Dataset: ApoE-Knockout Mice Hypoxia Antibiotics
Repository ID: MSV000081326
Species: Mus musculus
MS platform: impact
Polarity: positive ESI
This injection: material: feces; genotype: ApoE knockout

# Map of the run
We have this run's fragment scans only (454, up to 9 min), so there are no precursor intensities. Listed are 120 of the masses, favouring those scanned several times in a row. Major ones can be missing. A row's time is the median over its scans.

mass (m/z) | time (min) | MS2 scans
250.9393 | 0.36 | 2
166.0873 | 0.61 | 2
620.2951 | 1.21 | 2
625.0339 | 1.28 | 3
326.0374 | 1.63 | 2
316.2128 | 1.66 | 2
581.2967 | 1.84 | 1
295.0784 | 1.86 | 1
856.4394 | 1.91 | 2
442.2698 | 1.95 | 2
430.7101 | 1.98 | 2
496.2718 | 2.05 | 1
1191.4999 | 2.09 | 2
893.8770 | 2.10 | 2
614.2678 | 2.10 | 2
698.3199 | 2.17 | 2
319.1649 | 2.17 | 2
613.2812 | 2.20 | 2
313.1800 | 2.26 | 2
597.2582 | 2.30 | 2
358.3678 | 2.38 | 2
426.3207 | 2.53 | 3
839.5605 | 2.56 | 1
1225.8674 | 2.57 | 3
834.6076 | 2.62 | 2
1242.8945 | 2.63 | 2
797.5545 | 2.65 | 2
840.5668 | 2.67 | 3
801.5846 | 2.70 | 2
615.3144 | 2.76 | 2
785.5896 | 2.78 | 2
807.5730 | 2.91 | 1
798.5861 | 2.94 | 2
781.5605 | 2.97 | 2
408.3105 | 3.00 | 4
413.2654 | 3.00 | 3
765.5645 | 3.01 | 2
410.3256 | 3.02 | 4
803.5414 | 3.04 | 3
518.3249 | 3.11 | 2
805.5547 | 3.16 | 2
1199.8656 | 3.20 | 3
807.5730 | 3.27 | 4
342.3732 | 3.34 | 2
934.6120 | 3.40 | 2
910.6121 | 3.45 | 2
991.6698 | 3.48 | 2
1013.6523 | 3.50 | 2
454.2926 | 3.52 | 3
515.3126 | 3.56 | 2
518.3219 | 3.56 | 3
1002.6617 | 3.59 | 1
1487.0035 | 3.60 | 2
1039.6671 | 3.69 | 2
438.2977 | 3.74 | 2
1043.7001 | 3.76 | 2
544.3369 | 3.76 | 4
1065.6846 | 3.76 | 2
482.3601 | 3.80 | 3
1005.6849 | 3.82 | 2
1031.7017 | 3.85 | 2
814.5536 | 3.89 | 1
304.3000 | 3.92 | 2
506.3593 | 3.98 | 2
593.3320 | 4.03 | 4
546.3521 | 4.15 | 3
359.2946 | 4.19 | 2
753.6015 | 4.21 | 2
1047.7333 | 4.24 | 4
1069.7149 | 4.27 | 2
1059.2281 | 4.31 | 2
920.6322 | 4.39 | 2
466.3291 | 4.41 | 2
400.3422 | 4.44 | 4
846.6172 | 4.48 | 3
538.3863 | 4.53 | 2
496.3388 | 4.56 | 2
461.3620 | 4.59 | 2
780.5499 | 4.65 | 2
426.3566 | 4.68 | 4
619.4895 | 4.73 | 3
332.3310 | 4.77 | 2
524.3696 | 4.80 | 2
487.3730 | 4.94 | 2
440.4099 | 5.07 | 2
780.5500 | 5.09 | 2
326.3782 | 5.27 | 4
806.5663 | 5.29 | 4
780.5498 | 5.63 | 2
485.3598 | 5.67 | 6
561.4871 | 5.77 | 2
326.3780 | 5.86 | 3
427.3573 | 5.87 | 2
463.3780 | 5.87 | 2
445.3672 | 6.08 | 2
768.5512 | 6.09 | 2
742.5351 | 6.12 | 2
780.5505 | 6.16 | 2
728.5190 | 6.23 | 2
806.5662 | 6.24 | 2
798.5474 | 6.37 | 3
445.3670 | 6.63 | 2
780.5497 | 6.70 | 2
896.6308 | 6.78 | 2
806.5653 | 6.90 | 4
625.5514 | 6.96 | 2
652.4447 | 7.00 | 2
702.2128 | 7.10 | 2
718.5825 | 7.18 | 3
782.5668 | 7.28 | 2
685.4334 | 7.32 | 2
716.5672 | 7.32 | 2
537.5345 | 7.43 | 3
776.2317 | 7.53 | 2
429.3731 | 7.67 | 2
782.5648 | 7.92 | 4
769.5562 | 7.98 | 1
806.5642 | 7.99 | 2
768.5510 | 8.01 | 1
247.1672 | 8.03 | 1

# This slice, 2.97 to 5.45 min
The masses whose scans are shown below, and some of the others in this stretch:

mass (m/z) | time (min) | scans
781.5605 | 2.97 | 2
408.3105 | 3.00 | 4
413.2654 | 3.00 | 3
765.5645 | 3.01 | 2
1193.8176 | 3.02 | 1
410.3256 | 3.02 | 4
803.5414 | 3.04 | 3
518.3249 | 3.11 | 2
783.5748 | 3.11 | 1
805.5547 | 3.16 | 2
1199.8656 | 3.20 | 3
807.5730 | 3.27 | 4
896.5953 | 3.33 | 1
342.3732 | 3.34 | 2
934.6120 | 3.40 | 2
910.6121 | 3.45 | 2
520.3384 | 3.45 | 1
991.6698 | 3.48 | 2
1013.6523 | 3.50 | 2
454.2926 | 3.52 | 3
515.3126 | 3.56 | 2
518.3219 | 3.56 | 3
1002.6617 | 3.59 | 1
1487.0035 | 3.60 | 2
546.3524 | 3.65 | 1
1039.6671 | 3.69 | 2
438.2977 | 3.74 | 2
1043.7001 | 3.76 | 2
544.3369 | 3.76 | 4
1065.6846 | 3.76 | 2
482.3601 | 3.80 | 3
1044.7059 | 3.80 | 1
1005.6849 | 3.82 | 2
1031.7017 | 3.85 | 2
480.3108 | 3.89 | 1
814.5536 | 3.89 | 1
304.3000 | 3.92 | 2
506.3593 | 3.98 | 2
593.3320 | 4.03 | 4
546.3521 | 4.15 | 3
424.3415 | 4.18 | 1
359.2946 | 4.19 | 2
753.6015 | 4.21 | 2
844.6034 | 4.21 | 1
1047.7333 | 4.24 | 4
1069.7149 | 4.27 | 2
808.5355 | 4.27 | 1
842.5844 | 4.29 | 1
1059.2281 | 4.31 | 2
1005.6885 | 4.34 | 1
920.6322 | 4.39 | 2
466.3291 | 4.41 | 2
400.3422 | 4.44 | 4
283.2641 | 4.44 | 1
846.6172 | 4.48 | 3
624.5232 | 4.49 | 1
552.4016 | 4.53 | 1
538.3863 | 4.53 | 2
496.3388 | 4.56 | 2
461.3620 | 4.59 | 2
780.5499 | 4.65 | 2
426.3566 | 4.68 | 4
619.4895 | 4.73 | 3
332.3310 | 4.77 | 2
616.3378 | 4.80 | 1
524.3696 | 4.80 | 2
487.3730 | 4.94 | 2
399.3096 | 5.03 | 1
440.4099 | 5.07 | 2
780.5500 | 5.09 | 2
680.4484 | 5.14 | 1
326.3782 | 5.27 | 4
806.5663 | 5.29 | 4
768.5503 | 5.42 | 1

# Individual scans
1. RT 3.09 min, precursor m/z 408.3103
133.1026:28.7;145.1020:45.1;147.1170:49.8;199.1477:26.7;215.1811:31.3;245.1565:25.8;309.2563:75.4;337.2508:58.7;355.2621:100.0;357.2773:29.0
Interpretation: [M+NH4]+ of C24H38O4; best candidate, uncertain: 12-Ketolithocholic acid, CC(CCC(=O)O)C1CCC2C3CCC4CC(O)CCC4(C)C3CC(=O)C12C. Confidence 0.54.
Candidates for C24H38O4 [M+NH4]+, with the chance of each:
- 12-Ketolithocholic acid, CC(CCC(=O)O)C1CCC2C3CCC4CC(O)CCC4(C)C3CC(=O)C12C, p=0.54
- 7beta-Hydroxy-12-oxo-5beta-cholan-24-oic Acid, CC(CCC(=O)O)C1CCC2C3C(O)CC4CCCCC4(C)C3CC(=O)C12C, p=0.07
- 3a,7k-chenodeoxy-cholic-acid, CC(CCC(=O)O)C1CCC2C3C(=O)CC4CC(O)CCC4(C)C3CCC12C, p=0.06
- none of these, p=0.33
Assigned peaks:
- m/z 145.1020 C11H13+
- m/z 147.1170 C11H15+
- m/z 199.1477 C15H19+
- m/z 309.2563 C23H33+
- m/z 337.2508 C24H33O+
- m/z 355.2621 C24H35O2+ loss of 2 H2O + NH3

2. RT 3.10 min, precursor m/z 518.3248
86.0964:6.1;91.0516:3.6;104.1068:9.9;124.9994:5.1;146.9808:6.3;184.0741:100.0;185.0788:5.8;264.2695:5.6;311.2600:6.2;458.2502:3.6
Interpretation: Probably LPC 18:3, C26H48NO7P, as [M+H]+. Confidence 0.71.
Assigned peaks:
- m/z 86.0964 C5H12N+
- m/z 104.1068 C5H14NO+
- m/z 124.9994 C2H6O4P+
- m/z 184.0741 C5H15NO4P+
- m/z 264.2695 C18H34N+
- m/z 311.2600 C19H35O3+

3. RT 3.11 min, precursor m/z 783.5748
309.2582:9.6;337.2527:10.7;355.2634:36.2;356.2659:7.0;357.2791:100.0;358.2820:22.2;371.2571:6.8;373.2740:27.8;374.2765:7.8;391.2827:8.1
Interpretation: Tentatively CC(CCC(=O)O)C1CCC2C3C(O)CC4CC(OC(=O)CCC(C)C5CCC6C7C(O)CC8CC(O)CCC8(C)C7CC(O)C56C)CCC4(C)C3CCC12C or a related isomer (C48H78O8, [M+H]+). Confidence 0.51.
Candidates for C48H78O8 [M+H]+, with the chance of each:
- CC(CCC(=O)O)C1CCC2C3C(O)CC4CC(OC(=O)CCC(C)C5CCC6C7C(O)CC8CC(O)CCC8(C)C7CC(O)C56C)CCC4(C)C3CCC12C, p=0.38
- CC(CCC(=O)OC1CCC2(C)C(C1)CC(O)C1C2CC(O)C2(C)C(C(C)CCC(=O)O)CCC12)C1CCC2C3CCC4CC(O)CCC4(C)C3CC(O)C12C, p=0.10
- CC(CCC(=O)OC1CCC2(C)C(C1)CC(O)C1C2CC(O)C2(C)C(C(C)CCC(=O)O)CCC12)C1CCC2C3C(O)CC4CC(O)CCC4(C)C3CCC12C, p=0.07
- none of these, p=0.45
Assigned peaks:
- m/z 309.2582 C23H33+
- m/z 337.2527 C24H33O+
- m/z 355.2634 C24H35O2+
- m/z 357.2791 C24H37O2+
- m/z 371.2571 C24H35O3+
- m/z 373.2740 C24H37O3+
- m/z 391.2827 C24H39O4+

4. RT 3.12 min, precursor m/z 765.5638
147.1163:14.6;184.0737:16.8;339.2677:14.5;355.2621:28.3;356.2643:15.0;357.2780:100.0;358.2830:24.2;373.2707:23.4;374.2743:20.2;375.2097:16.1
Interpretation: Ion formula probably C48H77O7+. Confidence 0.79. Class: Steroids and steroid derivatives.
Assigned peaks:
- m/z 147.1163 C11H15+
- m/z 339.2677 C24H35O+
- m/z 355.2621 C24H35O2+
- m/z 357.2780 C24H37O2+
- m/z 375.2097 C29H27+

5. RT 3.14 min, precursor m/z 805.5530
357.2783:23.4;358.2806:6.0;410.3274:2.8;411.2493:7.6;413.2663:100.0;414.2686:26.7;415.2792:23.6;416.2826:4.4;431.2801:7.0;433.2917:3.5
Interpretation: Appears at about the same time as scan 3, and together they fit one molecule, C48H78O8, as [M+H]+ there and [M+Na]+ here. Going by this scan only: Ion formula probably C48H76NaO8+. What was isolated is the M+2 isotope of that ion. Confidence 0.52.

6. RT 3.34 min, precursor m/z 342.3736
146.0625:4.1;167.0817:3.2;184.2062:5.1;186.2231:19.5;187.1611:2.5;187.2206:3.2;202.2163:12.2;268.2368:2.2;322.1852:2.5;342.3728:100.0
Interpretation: Ion formula probably C22H48NO+. This scan alone may not settle the call.

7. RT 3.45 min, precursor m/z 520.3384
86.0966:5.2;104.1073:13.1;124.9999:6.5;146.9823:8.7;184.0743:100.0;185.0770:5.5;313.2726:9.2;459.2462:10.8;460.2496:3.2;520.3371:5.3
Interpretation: Tentatively the lipid LPC 18:2 (C26H50NO7P, [M+H]+). Confidence 0.54.
Assigned peaks:
- m/z 86.0966 C5H12N+
- m/z 104.1073 C5H14NO+
- m/z 124.9999 C2H6O4P+
- m/z 184.0743 C5H15NO4P+
- m/z 313.2726 C19H37O3+
- m/z 520.3371 C26H51NO7P+ precursor

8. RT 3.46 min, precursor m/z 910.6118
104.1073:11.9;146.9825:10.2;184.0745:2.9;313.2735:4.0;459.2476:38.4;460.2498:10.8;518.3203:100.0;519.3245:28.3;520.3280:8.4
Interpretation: Ion formula probably C48H90NNaO11P+. This ion alone may not settle the call. Confidence 0.73.
Assigned peaks:
- m/z 104.1073 C5H14NO+
- m/z 146.9825 C2H5NaO4P+
- m/z 518.3203 C24H50NNaO7P+

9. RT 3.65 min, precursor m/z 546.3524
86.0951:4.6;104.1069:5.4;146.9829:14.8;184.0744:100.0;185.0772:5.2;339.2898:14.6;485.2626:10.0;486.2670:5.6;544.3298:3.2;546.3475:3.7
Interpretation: Probably LPC 20:3, C28H52NO7P, as [M+H]+. This scan alone may not settle the call. Confidence 0.71.
Assigned peaks:
- m/z 104.1069 C5H14NO+
- m/z 184.0744 C5H15NO4P+
- m/z 339.2898 C21H39O3+

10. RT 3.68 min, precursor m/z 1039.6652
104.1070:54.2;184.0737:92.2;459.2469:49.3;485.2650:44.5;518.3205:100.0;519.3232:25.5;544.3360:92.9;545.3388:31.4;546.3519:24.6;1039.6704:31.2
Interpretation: Tentatively the lipid LPC 18:2 (C26H50NO7P, [2M+H]+). This ion alone may not settle the call. Confidence 0.63.
Assigned peaks:
- m/z 104.1070 C5H14NO+
- m/z 184.0737 C5H15NO4P+
- m/z 1039.6704 C52H101N2O14P2+ precursor

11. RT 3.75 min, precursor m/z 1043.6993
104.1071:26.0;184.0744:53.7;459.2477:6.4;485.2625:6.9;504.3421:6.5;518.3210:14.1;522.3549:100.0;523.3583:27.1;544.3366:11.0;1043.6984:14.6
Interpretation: The ion is C52H105N2O14P2+. Some main peaks are unassigned, so the spectrum may be mixed.

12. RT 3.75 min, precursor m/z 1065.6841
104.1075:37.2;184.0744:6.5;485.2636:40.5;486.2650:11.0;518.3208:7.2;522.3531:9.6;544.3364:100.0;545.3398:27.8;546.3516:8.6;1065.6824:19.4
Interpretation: The ion is C52H104N2NaO14P2+. Some main peaks are unassigned, so the spectrum may be mixed.

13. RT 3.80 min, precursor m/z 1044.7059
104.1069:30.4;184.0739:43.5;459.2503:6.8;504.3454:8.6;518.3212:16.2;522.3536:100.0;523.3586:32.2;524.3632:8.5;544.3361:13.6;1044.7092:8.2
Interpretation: Ion formula probably C52H105N2O14P2+. What was isolated is the M+1 isotope of that ion.

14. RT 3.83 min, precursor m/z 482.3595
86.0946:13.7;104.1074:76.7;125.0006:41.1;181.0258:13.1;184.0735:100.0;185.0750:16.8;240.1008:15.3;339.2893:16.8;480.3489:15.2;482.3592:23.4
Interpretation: Probably LPC O-16:0, C24H52NO6P, as [M+H]+. Confidence 0.72.
Assigned peaks:
- m/z 104.1074 C5H14NO+
- m/z 125.0006 C2H6O4P+
- m/z 181.0258 C5H10O5P+
- m/z 184.0735 C5H15NO4P+
- m/z 339.2893 C21H39O3+
- m/z 482.3592 C24H53NO6P+ precursor

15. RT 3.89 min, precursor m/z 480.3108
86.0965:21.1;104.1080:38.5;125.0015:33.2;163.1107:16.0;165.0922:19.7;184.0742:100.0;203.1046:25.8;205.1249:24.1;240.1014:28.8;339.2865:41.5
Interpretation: Ion formula probably C23H47NO7P+. This scan alone may not settle the call. Confidence 0.69.
Assigned peaks:
- m/z 86.0965 C5H12N+
- m/z 104.1080 C5H14NO+
- m/z 184.0742 C5H15NO4P+

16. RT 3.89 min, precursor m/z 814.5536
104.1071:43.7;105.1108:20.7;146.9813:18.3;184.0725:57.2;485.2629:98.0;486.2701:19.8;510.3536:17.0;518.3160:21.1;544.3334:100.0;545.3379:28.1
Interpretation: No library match. Formula: undetermined. Fragments with one fitting formula: 104.1071 C5H14NO+.

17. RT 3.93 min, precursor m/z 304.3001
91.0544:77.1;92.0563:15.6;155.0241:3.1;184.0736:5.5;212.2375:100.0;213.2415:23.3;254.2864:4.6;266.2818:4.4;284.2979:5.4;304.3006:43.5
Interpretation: The ion is C21H38N+. This scan alone may not settle the call. Confidence 0.98.
Assigned peaks:
- m/z 91.0544 C7H7+
- m/z 212.2375 C14H30N+ loss of C7H8
- m/z 304.3006 C21H38N+ precursor

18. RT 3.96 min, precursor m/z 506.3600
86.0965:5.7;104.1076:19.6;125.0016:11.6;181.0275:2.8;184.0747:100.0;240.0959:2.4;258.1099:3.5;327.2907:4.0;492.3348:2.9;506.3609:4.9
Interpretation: Tentatively the lipid LPC O-18:2 (C26H52NO6P, [M+H]+). Confidence 0.69.
Assigned peaks:
- m/z 86.0965 C5H12N+
- m/z 104.1076 C5H14NO+
- m/z 184.0747 C12H10NO+
- m/z 506.3609 C26H53NO6P+ precursor

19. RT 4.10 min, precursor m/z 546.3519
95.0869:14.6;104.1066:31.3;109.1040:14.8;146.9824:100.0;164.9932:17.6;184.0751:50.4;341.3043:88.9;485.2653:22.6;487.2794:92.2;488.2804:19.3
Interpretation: Probably LPC 18:0, C26H54NO7P, as [M+Na]+. Confidence 0.74.
Assigned peaks:
- m/z 104.1066 C5H14NO+
- m/z 146.9824 C2H5NaO4P+
- m/z 164.9932 C2H7NaO5P+
- m/z 184.0751 C12H10NO+
- m/z 341.3043 C21H41O3+
- m/z 487.2794 C23H45NaO7P+ loss of C3H9N

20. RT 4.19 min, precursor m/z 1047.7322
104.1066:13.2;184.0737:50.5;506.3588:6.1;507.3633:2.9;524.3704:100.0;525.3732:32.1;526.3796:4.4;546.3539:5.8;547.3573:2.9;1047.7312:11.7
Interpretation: The ion is C52H109N2O14P2+. Some main peaks are unassigned, so the spectrum may be mixed.

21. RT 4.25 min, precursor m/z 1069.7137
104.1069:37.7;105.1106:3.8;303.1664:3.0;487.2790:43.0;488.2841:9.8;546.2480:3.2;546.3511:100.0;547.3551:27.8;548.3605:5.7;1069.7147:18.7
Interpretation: The ion is C52H108N2NaO14P2+. Some main peaks are unassigned, so the spectrum may be mixed.

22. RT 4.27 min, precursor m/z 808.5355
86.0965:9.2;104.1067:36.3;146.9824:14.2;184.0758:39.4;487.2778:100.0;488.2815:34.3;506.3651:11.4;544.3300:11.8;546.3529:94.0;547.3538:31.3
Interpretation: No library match. Formula: undetermined. Fragments with one fitting formula: 104.1067 C5H14NO+, 86.0965 C5H12N+.

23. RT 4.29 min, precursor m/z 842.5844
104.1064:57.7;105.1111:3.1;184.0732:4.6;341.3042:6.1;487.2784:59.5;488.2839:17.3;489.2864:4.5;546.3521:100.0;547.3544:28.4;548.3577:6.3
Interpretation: Ion formula probably C46H85NO10P+. This scan alone may not settle the call. Confidence 0.63.
Assigned peaks:
- m/z 104.1064 C5H14NO+
- m/z 184.0732 C5H15NO4P+
- m/z 341.3042 C21H41O3+

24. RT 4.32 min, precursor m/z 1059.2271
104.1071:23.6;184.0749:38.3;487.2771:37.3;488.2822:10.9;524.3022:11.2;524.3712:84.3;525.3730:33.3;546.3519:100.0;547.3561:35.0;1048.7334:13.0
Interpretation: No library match. Formula: undetermined. Fragments with one fitting formula: 104.1071 C5H14NO+.

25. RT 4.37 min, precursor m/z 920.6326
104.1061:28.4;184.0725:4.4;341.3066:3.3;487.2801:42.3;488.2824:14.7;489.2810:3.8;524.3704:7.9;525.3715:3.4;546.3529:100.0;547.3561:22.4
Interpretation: Ion formula probably C52H91NO10P+. This scan alone may not settle the call. Confidence 0.73.
Assigned peaks:
- m/z 104.1061 C5H14NO+
- m/z 184.0725 C5H15NO4P+
- m/z 487.2801 C25H44O7P+

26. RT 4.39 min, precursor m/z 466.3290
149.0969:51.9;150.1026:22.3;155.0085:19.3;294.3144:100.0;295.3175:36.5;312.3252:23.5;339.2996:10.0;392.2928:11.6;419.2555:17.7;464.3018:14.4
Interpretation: Probably LPE O-18:1, C23H48NO6P, as [M+H]+. Confidence 0.76.
Assigned peaks:
- m/z 149.0969 C10H13O+
- m/z 294.3144 C20H40N+
- m/z 312.3252 C20H42NO+
- m/z 392.2928 C20H43NO4P+ loss of C3H6O2

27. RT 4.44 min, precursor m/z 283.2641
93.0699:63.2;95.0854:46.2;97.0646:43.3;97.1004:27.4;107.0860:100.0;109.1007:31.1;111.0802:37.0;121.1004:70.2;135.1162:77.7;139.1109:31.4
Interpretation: C18H35O2+; most likely C18H34O2 as [M+H]+. No structure assigned. Confidence 0.85.
Assigned peaks:
- m/z 93.0699 C7H9+
- m/z 95.0854 C7H11+
- m/z 97.0646 C6H9O+
- m/z 97.1004 C7H13+
- m/z 107.0860 C8H11+
- m/z 109.1007 C8H13+
- m/z 111.0802 C7H11O+
- m/z 121.1004 C9H13+
- m/z 135.1162 C10H15+
- m/z 139.1109 C9H15O+

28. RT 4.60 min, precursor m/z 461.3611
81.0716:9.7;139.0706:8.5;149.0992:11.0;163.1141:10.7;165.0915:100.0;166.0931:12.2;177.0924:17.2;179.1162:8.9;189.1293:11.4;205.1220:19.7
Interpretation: The ion is C29H49O4+. This scan alone may not settle the call. Confidence 0.93.
Candidates for C29H48O4 [M+H]+, with the chance of each:
- 13'-carboxy-alpha-tocopherol, Cc1c(C)c2c(c(C)c1O)CCC(C)(CCCC(C)CCCC(C)CCCC(C)C(=O)O)O2, p=0.17
- none of these, p=0.83
Assigned peaks:
- m/z 165.0915 C10H13O2+
- m/z 205.1220 C13H17O2+

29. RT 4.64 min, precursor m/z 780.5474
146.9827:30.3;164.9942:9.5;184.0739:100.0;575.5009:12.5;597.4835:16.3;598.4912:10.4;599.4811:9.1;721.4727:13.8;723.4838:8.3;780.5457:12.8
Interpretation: C44H79NO8P+; most likely C44H78NO8P as [M+H]+. No structure assigned. This scan alone may not settle the call. Confidence 0.83.
Assigned peaks:
- m/z 164.9942 C4H6O5P+
- m/z 184.0739 C5H15NO4P+
- m/z 575.5009 C37H67O4+
- m/z 780.5457 C44H79NO8P+ precursor

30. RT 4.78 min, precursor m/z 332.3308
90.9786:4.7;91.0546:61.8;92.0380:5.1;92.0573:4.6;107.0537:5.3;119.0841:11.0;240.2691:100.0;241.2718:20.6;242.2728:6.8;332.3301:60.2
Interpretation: [M]+ of C23H42N; probably Benzyl-dimethyl-tetradecylammonium, CCCCCCCCCCCCCC[N+](C)(C)Cc1ccccc1 or a near isomer. Confidence 0.90. Class: Benzene and substituted derivatives. This scan alone may not settle the call.
Assigned peaks:
- m/z 91.0546 C7H7+
- m/z 240.2691 C16H34N+ loss of C7H8
- m/z 332.3301 C23H42N+ precursor

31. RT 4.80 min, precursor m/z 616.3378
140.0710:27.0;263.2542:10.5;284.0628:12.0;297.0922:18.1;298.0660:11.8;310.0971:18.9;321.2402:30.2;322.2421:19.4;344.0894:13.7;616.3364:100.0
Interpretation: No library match. Formula: undetermined. Fragments with one fitting formula: 140.0710 C7H10NO2+.

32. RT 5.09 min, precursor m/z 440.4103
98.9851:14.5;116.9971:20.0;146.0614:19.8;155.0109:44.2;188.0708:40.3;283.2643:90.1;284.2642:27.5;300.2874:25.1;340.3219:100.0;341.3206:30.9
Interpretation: Ion formula probably C27H54NO3+. Confidence 0.54.
Assigned peaks:
- m/z 283.2643 C18H35O2+
- m/z 340.3219 C21H42NO2+
- m/z 341.3206 C25H41+

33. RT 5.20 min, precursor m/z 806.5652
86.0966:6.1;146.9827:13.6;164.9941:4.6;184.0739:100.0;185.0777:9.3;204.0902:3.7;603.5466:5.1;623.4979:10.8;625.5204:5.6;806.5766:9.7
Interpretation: C46H81NO8P+; most likely C46H80NO8P as [M+H]+. No structure assigned. Confidence 0.84.
Assigned peaks:
- m/z 86.0966 C5H12N+
- m/z 164.9941 C4H6O5P+
- m/z 184.0739 C5H15NO4P+
- m/z 806.5766 C46H81NO8P+ precursor

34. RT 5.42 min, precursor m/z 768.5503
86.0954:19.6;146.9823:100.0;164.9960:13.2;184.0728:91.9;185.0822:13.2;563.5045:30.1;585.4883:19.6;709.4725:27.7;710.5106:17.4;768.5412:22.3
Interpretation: Ion formula probably C43H79NO8P+. Confidence 0.66. Class: Glycerophospholipids.
Assigned peaks:
- m/z 86.0954 C5H12N+
- m/z 184.0728 C5H15NO4P+
- m/z 563.5045 C36H67O4+
- m/z 585.4883 C38H65O4+
- m/z 710.5106 C40H73NO7P+ loss of C3H6O

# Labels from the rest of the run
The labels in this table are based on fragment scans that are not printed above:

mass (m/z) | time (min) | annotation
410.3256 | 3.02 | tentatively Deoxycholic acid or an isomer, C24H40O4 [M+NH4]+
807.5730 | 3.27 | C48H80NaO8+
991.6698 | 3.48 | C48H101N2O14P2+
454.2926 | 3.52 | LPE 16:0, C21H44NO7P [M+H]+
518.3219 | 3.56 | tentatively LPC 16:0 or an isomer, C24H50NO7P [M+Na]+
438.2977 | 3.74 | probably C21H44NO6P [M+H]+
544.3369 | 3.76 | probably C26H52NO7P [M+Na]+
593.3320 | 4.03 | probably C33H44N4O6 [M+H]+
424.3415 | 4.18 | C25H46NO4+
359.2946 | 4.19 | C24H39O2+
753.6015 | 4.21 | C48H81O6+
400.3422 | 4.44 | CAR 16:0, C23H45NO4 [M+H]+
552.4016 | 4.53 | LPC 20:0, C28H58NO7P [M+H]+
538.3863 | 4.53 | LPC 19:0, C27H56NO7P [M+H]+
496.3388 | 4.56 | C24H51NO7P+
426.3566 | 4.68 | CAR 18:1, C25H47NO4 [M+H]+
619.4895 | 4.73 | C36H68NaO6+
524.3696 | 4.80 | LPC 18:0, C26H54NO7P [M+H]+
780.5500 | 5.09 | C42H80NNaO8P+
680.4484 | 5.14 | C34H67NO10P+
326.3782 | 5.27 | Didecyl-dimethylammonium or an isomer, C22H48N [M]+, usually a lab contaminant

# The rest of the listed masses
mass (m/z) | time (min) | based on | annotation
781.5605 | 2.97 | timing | probably [2M+H]+ of the molecule that gives 408.3105 (tentatively 12-Ketolithocholic acid)
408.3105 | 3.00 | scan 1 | tentatively 12-Ketolithocholic acid, C24H38O4 [M+NH4]+
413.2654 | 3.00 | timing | probably [M+Na]+ of the molecule that gives 408.3105 (tentatively 12-Ketolithocholic acid)
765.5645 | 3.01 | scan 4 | tentatively C48H77O7+
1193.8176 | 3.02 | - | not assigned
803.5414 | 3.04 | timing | probably [2M+Na]+ of the molecule that gives 408.3105 (tentatively 12-Ketolithocholic acid)
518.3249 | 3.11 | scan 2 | likely LPC 18:3, C26H48NO7P [M+H]+
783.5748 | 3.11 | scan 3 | tentatively CC(CCC(=O)O)C1CCC2C3C(O)CC4CC(OC(=O)CCC(C)C5CCC6C7C(O)CC8CC(O)CCC8(C)C7CC(O)C56C)CCC4(C)C3CCC12C or an isomer, C48H78O8 [M+H]+
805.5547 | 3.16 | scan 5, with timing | probably [M+Na]+ of the molecule that gives 783.5748 (C48H78O8)
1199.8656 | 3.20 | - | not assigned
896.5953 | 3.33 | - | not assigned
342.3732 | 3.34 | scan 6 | tentatively C22H48NO+
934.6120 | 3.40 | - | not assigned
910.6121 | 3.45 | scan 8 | tentatively C48H90NNaO11P+
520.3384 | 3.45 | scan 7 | tentatively LPC 18:2, C26H50NO7P [M+H]+
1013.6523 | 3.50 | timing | probably [2M+Na]+ of the molecule that gives 518.3219 (tentatively LPC 16:0 or an isomer)
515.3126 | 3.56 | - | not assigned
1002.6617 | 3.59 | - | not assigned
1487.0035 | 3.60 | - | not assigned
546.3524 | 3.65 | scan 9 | likely LPC 20:3, C28H52NO7P [M+H]+
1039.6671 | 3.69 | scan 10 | tentatively LPC 18:2, C26H50NO7P [2M+H]+
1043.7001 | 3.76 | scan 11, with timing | probably [2M+H]+ of the molecule that gives 544.3369 (C26H52NO7P)
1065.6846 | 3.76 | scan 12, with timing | probably [2M+Na]+ of the molecule that gives 544.3369 (C26H52NO7P)
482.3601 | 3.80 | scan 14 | likely LPC O-16:0, C24H52NO6P [M+H]+
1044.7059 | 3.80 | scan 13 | perhaps an isotope peak of C52H105N2O14P2+
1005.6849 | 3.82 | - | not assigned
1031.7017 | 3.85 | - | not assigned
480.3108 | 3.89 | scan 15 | tentatively C23H47NO7P+
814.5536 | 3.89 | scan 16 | not assigned
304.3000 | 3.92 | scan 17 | probably C21H38N+
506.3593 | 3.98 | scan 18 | tentatively LPC O-18:2, C26H52NO6P [M+H]+
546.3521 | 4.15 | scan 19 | likely LPC 18:0, C26H54NO7P [M+Na]+
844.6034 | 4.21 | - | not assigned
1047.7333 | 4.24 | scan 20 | probably C52H109N2O14P2+ (the spectrum may be mixed)
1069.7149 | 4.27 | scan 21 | probably C52H108N2NaO14P2+ (the spectrum may be mixed)
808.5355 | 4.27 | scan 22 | not assigned
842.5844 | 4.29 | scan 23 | tentatively C46H85NO10P+
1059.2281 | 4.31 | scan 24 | not assigned
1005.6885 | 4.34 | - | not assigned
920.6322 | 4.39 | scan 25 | tentatively C52H91NO10P+
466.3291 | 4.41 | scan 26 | likely LPE O-18:1, C23H48NO6P [M+H]+
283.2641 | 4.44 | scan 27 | probably C18H34O2 [M+H]+
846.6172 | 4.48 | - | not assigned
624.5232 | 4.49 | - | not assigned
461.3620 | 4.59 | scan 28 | probably C29H49O4+
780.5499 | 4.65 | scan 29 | probably C44H78NO8P [M+H]+
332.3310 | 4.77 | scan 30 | likely Benzyl-dimethyl-tetradecylammonium or an isomer, C23H42N [M]+, usually a lab contaminant
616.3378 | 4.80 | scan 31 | not assigned
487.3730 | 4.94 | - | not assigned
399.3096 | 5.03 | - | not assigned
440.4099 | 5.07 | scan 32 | tentatively C27H54NO3+
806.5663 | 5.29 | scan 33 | probably C46H80NO8P [M+H]+
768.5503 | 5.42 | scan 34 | tentatively C43H79NO8P+

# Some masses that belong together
- At 3.00 min, 4 masses probably come from one molecule, tentatively 12-Ketolithocholic acid (C24H38O4): 408.3105 [M+NH4]+, 413.2654 [M+Na]+, 781.5605 [2M+H]+ and 803.5414 [2M+Na]+.
- At 3.11 min, 2 masses probably come from one molecule, tentatively CC(CCC(=O)O)C1CCC2C3C(O)CC4CC(OC(=O)CCC(C)C5CCC6C7C(O)CC8CC(O)CCC8(C)C7CC(O)C56C)CCC4(C)C3CCC12C or an isomer (C48H78O8): 783.5748 [M+H]+ and 805.5547 [M+Na]+.
- At 3.56 min, 2 masses probably come from one molecule, tentatively LPC 16:0 or an isomer (C24H50NO7P): 518.3219 [M+Na]+ and 1013.6523 [2M+Na]+.
- At 3.76 min, 3 masses probably come from one molecule, C26H52NO7P: 544.3369 [M+Na]+, 1043.7001 [2M+H]+ and 1065.6846 [2M+Na]+.